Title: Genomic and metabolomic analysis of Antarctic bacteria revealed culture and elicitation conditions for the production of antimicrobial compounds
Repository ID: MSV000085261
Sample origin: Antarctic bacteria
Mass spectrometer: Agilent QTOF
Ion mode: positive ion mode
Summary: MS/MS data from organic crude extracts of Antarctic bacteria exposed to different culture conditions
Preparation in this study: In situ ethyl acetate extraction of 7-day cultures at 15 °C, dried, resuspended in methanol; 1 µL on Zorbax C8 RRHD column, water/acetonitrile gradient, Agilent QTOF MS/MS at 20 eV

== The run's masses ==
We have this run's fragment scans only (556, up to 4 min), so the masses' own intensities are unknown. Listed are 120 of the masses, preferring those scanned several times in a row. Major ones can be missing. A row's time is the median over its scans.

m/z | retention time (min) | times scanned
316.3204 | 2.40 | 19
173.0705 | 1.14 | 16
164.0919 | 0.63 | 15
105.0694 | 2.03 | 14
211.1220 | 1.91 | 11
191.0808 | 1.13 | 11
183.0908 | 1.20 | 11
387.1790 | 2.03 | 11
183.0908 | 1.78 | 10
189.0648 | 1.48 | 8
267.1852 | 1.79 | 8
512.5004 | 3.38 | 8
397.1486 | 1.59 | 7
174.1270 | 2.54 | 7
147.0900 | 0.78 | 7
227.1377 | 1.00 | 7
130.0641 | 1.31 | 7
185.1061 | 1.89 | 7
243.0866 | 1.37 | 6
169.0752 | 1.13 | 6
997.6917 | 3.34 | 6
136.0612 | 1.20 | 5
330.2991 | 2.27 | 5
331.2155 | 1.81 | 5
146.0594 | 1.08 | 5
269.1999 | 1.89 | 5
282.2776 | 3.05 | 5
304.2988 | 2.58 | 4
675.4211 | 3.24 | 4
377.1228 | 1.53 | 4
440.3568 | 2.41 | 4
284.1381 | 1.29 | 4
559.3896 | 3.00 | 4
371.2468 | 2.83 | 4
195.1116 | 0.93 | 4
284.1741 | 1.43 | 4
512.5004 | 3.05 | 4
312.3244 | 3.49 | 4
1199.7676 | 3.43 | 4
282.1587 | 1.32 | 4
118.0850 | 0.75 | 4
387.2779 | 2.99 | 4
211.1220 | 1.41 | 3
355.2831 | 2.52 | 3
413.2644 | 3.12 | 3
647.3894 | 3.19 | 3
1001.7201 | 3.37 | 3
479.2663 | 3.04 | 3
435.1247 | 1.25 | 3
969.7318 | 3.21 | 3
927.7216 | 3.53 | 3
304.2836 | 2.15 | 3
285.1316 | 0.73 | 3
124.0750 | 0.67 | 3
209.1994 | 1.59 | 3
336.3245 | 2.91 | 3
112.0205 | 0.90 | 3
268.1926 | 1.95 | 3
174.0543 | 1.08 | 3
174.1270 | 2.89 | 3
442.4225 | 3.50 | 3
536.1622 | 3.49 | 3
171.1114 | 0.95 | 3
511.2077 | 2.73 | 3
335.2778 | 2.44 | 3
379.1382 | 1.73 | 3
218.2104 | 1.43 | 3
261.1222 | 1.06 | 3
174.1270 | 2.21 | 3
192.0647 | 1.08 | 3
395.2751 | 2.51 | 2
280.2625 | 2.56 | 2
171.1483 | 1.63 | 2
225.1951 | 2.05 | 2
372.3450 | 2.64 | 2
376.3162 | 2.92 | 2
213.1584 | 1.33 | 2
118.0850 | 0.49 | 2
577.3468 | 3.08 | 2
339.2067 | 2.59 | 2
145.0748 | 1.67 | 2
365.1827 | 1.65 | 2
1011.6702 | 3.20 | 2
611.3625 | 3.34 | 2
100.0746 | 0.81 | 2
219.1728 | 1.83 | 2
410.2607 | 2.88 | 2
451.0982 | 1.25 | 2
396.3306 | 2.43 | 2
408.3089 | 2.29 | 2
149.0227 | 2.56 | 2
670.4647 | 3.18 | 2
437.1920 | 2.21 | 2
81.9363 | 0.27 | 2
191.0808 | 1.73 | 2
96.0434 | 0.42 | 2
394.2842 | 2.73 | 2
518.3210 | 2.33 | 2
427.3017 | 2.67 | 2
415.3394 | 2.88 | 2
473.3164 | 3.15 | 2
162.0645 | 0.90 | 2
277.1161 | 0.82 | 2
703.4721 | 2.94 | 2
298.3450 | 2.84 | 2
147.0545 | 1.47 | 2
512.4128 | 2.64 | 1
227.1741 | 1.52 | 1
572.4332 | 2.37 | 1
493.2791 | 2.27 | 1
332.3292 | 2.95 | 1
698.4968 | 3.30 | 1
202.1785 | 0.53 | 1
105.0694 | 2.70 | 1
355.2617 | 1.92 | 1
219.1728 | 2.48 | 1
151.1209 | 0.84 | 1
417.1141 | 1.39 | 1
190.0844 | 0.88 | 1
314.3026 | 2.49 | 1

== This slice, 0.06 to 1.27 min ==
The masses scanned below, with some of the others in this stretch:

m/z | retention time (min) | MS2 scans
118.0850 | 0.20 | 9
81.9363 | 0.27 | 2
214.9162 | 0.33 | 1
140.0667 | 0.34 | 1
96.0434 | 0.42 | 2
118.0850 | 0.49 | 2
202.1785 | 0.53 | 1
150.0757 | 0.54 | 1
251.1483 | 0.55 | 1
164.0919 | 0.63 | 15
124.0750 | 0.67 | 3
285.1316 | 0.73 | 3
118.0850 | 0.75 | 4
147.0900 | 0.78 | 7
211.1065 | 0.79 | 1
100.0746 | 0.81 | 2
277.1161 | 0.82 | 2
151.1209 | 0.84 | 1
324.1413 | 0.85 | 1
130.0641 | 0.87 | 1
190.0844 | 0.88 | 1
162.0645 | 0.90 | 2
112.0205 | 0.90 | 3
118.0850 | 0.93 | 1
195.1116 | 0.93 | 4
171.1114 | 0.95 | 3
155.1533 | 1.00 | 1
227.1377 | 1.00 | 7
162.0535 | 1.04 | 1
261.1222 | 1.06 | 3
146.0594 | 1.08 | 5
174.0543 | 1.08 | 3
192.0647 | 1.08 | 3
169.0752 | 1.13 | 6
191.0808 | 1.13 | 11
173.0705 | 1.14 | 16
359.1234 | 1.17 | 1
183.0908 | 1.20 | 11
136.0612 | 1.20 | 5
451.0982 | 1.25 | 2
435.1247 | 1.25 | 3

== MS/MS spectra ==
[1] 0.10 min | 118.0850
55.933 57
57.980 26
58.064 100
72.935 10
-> Ion formula probably C5H12NO2+.
Fragment ions:
  58.064 C3H8N+ (loss of C2H4O2)

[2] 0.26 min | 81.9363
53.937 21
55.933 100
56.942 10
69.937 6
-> Reads as inorganic or metal-containing ion.

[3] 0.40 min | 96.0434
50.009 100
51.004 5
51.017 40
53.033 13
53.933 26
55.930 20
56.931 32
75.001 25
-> Ion formula probably C5H6NO+. A better scan would help confirm this. Much of the strong signal is not assigned to this ion.

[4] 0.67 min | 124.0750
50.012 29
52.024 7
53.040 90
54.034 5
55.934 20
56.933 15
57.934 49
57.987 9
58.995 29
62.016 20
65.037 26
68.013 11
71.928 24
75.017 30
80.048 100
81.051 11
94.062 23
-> Likely formula C7H9NO ([M+H]+, ion C7H10NO+).
Fragment ions:
  53.040 C4H5+ (loss of C3H5NO)
  54.034 C3H4N+ (loss of C4H6O)
  65.037 C5H5+ (loss of C2H5NO)
  68.013 C3H2NO+ (loss of C4H8)
  80.048 C5H6N+ (loss of C2H4O)
Ranked candidates for C7H9NO [M+H]+:
  4-amino-2-methylphenol, Cc1cc(N)ccc1O (0.17)
  something else (0.83)

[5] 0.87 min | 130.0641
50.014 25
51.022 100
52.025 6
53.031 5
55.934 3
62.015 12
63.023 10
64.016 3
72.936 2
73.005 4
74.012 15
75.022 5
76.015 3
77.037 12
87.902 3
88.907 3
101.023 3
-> Ion formula C9H8N+; adduct and structure open.
Fragment ions:
  51.022 C4H3+ (loss of C5H5N)
  63.023 C5H3+ (loss of C4H5N)
  77.037 C6H5+ (loss of C3H3N)

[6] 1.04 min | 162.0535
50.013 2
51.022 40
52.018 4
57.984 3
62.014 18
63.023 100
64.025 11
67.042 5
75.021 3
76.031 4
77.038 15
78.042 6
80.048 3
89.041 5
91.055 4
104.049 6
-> Ion formula C9H8NO2+; adduct and structure open.
Fragment ions:
  51.022 C4H3+
  63.023 C5H3+ (loss of C4H5NO2)
  77.038 C6H5+ (loss of C3H3NO2)
  104.049 C7H6N+ (loss of C2H2O2)

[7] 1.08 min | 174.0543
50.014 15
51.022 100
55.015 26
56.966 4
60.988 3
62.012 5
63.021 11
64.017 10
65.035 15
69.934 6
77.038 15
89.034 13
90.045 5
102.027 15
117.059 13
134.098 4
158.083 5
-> Ion formula C10H8NO2+; adduct and structure open. This ion alone may not settle the call.
Fragment ions:
  51.022 C4H3+
  63.021 C5H3+
  64.017 C4H2N+
  77.038 C6H5+ (loss of C4H3NO2)

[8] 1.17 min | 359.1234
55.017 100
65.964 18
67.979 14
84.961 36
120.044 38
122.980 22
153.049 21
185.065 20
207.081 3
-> Likely formula C11H8N2 ([2M+Na]+, ion C22H16N4Na+). This ion alone may not settle the call.

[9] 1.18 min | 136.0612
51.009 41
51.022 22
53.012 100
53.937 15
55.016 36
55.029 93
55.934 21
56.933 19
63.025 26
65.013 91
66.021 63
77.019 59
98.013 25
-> Ion formula C5H6N5+; adduct and structure open.
Fragment ions:
  53.012 C2HN2+ (loss of C3H5N3)
  55.029 C2H3N2+ (loss of C3H3N3)
  65.013 C3HN2+ (loss of C2H5N3)

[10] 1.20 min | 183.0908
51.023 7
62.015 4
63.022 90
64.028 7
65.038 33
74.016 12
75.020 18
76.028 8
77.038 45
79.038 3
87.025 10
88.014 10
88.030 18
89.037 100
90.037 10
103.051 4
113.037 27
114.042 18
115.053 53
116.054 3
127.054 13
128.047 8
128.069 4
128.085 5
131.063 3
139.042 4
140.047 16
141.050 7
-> [M+H]+ of C12H10N2; best candidate, uncertain: Harman, Cc1nccc2c1[nH]c1ccccc12.
Fragment ions:
  51.023 C4H3+
  63.022 C5H3+
  65.038 C5H5+
  77.038 C6H5+
  89.037 C7H5+ (loss of C5H6N2)
  113.037 C9H5+ (loss of C3H6N2)
  115.053 C9H7+ (loss of C3H4N2)
  127.054 C10H7+ (loss of C2H4N2)
Ranked candidates for C12H10N2 [M+H]+:
  Harman, Cc1nccc2c1[nH]c1ccccc12 (0.53)
  Marinoquinoline A, Cc1nc2ccccc2c2cc[nH]c12 (0.03)
  something else (0.44)

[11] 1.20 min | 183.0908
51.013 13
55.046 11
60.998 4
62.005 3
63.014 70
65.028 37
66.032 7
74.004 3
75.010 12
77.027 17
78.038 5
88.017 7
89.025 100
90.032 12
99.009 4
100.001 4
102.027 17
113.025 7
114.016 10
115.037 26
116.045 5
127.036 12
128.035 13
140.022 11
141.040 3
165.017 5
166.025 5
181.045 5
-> Ion formula C12H11N2+; adduct and structure open. A better scan would help confirm this. Much of the strong signal is not assigned to this ion.

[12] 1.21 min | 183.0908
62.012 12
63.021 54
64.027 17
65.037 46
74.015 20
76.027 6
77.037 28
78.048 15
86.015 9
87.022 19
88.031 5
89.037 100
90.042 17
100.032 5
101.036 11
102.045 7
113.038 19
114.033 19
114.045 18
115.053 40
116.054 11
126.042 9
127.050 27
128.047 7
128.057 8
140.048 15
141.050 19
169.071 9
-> Ion formula C12H11N2+; adduct and structure open. Much of the strong signal is not assigned to this ion.

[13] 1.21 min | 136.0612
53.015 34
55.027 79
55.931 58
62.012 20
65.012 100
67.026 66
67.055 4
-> Ion formula C5H6N5+; adduct and structure open. A better scan would help confirm this. Much of the strong signal is not assigned to this ion.

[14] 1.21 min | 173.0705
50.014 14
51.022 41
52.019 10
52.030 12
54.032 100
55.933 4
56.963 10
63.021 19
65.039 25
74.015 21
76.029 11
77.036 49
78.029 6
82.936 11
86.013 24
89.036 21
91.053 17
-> Likely formula C10H8N2O ([M+H]+, ion C10H9N2O+).
Fragment ions:
  51.022 C4H3+
  52.019 C3H2N+
  54.032 C3H4N+
  63.021 C5H3+
  65.039 C5H5+
  91.053 C7H7+ (loss of C3H2N2O)

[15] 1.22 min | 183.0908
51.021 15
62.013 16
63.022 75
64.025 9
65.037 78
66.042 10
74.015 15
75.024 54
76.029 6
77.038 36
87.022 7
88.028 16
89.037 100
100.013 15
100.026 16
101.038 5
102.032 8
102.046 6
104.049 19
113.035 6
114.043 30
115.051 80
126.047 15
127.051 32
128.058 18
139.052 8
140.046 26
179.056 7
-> [M+H]+ of C12H10N2; best candidate, uncertain: Harman, Cc1nccc2c1[nH]c1ccccc12.
Fragment ions:
  51.021 C4H3+
  63.022 C5H3+
  65.037 C5H5+
  77.038 C6H5+
  89.037 C7H5+ (loss of C5H6N2)
  101.038 C8H5+ (loss of C4H6N2)
  104.049 C7H6N+ (loss of C5H5N)
  139.052 C11H7+ (loss of CH4N2)
Ranked candidates for C12H10N2 [M+H]+:
  Harman, Cc1nccc2c1[nH]c1ccccc12 (0.53)
  Marinoquinoline A, Cc1nc2ccccc2c2cc[nH]c12 (0.03)
  something else (0.44)

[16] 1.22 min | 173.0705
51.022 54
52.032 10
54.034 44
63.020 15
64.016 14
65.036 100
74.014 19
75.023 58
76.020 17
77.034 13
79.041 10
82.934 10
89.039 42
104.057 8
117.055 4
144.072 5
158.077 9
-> Likely formula C10H8N2O ([M+H]+, ion C10H9N2O+).
Fragment ions:
  51.022 C4H3+
  54.034 C3H4N+
  89.039 C7H5+ (loss of C3H4N2O)

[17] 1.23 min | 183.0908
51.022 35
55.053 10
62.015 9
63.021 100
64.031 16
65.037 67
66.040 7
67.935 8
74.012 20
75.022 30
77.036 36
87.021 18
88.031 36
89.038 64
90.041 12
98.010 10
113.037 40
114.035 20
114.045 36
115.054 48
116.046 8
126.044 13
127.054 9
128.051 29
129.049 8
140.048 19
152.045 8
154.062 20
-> Ion formula C12H11N2+; adduct and structure open.
Fragment ions:
  51.022 C4H3+
  55.053 C4H7+
  65.037 C5H5+
  89.038 C7H5+ (loss of C5H6N2)
  113.037 C9H5+ (loss of C3H6N2)
  115.054 C9H7+ (loss of C3H4N2)
  127.054 C10H7+ (loss of C2H4N2)
  140.048 C10H6N+ (loss of C2H5N)

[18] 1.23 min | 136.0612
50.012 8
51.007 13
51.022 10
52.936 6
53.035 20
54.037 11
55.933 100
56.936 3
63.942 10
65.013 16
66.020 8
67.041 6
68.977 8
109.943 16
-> Ion formula C5H6N5+; adduct and structure open. A better scan would help confirm this. Much of the strong signal is not assigned to this ion.

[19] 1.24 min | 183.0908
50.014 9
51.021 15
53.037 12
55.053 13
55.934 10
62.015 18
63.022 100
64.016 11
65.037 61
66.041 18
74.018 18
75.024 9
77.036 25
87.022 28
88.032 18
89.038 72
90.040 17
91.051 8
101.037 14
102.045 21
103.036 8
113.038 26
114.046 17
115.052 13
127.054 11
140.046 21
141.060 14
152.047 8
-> [M+H]+ of C12H10N2; best candidate, uncertain: Harman, Cc1nccc2c1[nH]c1ccccc12.
Fragment ions:
  51.021 C4H3+
  53.037 C4H5+
  55.053 C4H7+
  63.022 C5H3+
  89.038 C7H5+ (loss of C5H6N2)
  101.037 C8H5+ (loss of C4H6N2)
  113.038 C9H5+ (loss of C3H6N2)
  127.054 C10H7+ (loss of C2H4N2)
Ranked candidates for C12H10N2 [M+H]+:
  Harman, Cc1nccc2c1[nH]c1ccccc12 (0.52)
  Marinoquinoline A, Cc1nc2ccccc2c2cc[nH]c12 (0.03)
  something else (0.45)

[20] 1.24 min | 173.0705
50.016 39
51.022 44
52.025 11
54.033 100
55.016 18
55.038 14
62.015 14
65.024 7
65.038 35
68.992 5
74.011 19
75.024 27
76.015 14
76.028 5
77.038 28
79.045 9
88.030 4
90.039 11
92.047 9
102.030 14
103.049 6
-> Likely formula C10H8N2O ([M+H]+, ion C10H9N2O+).
Fragment ions:
  51.022 C4H3+
  54.033 C3H4N+
  65.038 C5H5+
  77.038 C6H5+ (loss of C4H4N2O)

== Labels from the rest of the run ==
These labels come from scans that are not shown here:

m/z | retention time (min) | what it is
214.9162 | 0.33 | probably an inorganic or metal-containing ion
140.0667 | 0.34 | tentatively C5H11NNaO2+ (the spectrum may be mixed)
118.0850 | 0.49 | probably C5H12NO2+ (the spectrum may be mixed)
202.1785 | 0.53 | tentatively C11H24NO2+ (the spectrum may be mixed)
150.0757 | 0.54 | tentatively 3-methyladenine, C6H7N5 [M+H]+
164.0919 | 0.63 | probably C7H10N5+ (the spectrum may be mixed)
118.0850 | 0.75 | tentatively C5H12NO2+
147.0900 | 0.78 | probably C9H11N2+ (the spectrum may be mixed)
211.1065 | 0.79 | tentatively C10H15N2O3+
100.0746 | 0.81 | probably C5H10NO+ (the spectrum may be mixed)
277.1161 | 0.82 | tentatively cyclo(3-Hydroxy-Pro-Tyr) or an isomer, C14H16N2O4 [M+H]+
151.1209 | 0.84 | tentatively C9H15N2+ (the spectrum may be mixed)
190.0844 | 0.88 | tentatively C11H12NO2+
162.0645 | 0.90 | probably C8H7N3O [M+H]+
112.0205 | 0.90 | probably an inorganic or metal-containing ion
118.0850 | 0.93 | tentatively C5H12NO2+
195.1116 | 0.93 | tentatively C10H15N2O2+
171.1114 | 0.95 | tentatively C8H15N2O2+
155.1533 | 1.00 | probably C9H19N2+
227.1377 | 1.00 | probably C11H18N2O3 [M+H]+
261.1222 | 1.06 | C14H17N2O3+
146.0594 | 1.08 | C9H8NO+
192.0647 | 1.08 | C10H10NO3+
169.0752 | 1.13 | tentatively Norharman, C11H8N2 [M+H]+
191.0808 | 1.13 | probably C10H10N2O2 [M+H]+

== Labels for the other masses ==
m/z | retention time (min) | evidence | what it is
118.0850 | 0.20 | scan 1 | tentatively C5H12NO2+
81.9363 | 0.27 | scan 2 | probably an inorganic or metal-containing ion
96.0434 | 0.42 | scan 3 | tentatively C5H6NO+ (the spectrum may be mixed)
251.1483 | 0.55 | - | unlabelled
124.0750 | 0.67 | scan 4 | probably C7H9NO [M+H]+
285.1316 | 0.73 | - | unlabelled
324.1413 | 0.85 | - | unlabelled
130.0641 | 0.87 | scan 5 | C9H8N+
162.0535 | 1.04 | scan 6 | C9H8NO2+
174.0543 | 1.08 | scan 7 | probably C10H8NO2+
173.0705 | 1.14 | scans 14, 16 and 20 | probably C10H8N2O [M+H]+
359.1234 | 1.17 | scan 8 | probably C11H8N2 [2M+Na]+
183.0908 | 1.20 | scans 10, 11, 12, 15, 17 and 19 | tentatively Harman, C12H10N2 [M+H]+
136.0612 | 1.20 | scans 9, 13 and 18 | C5H6N5+
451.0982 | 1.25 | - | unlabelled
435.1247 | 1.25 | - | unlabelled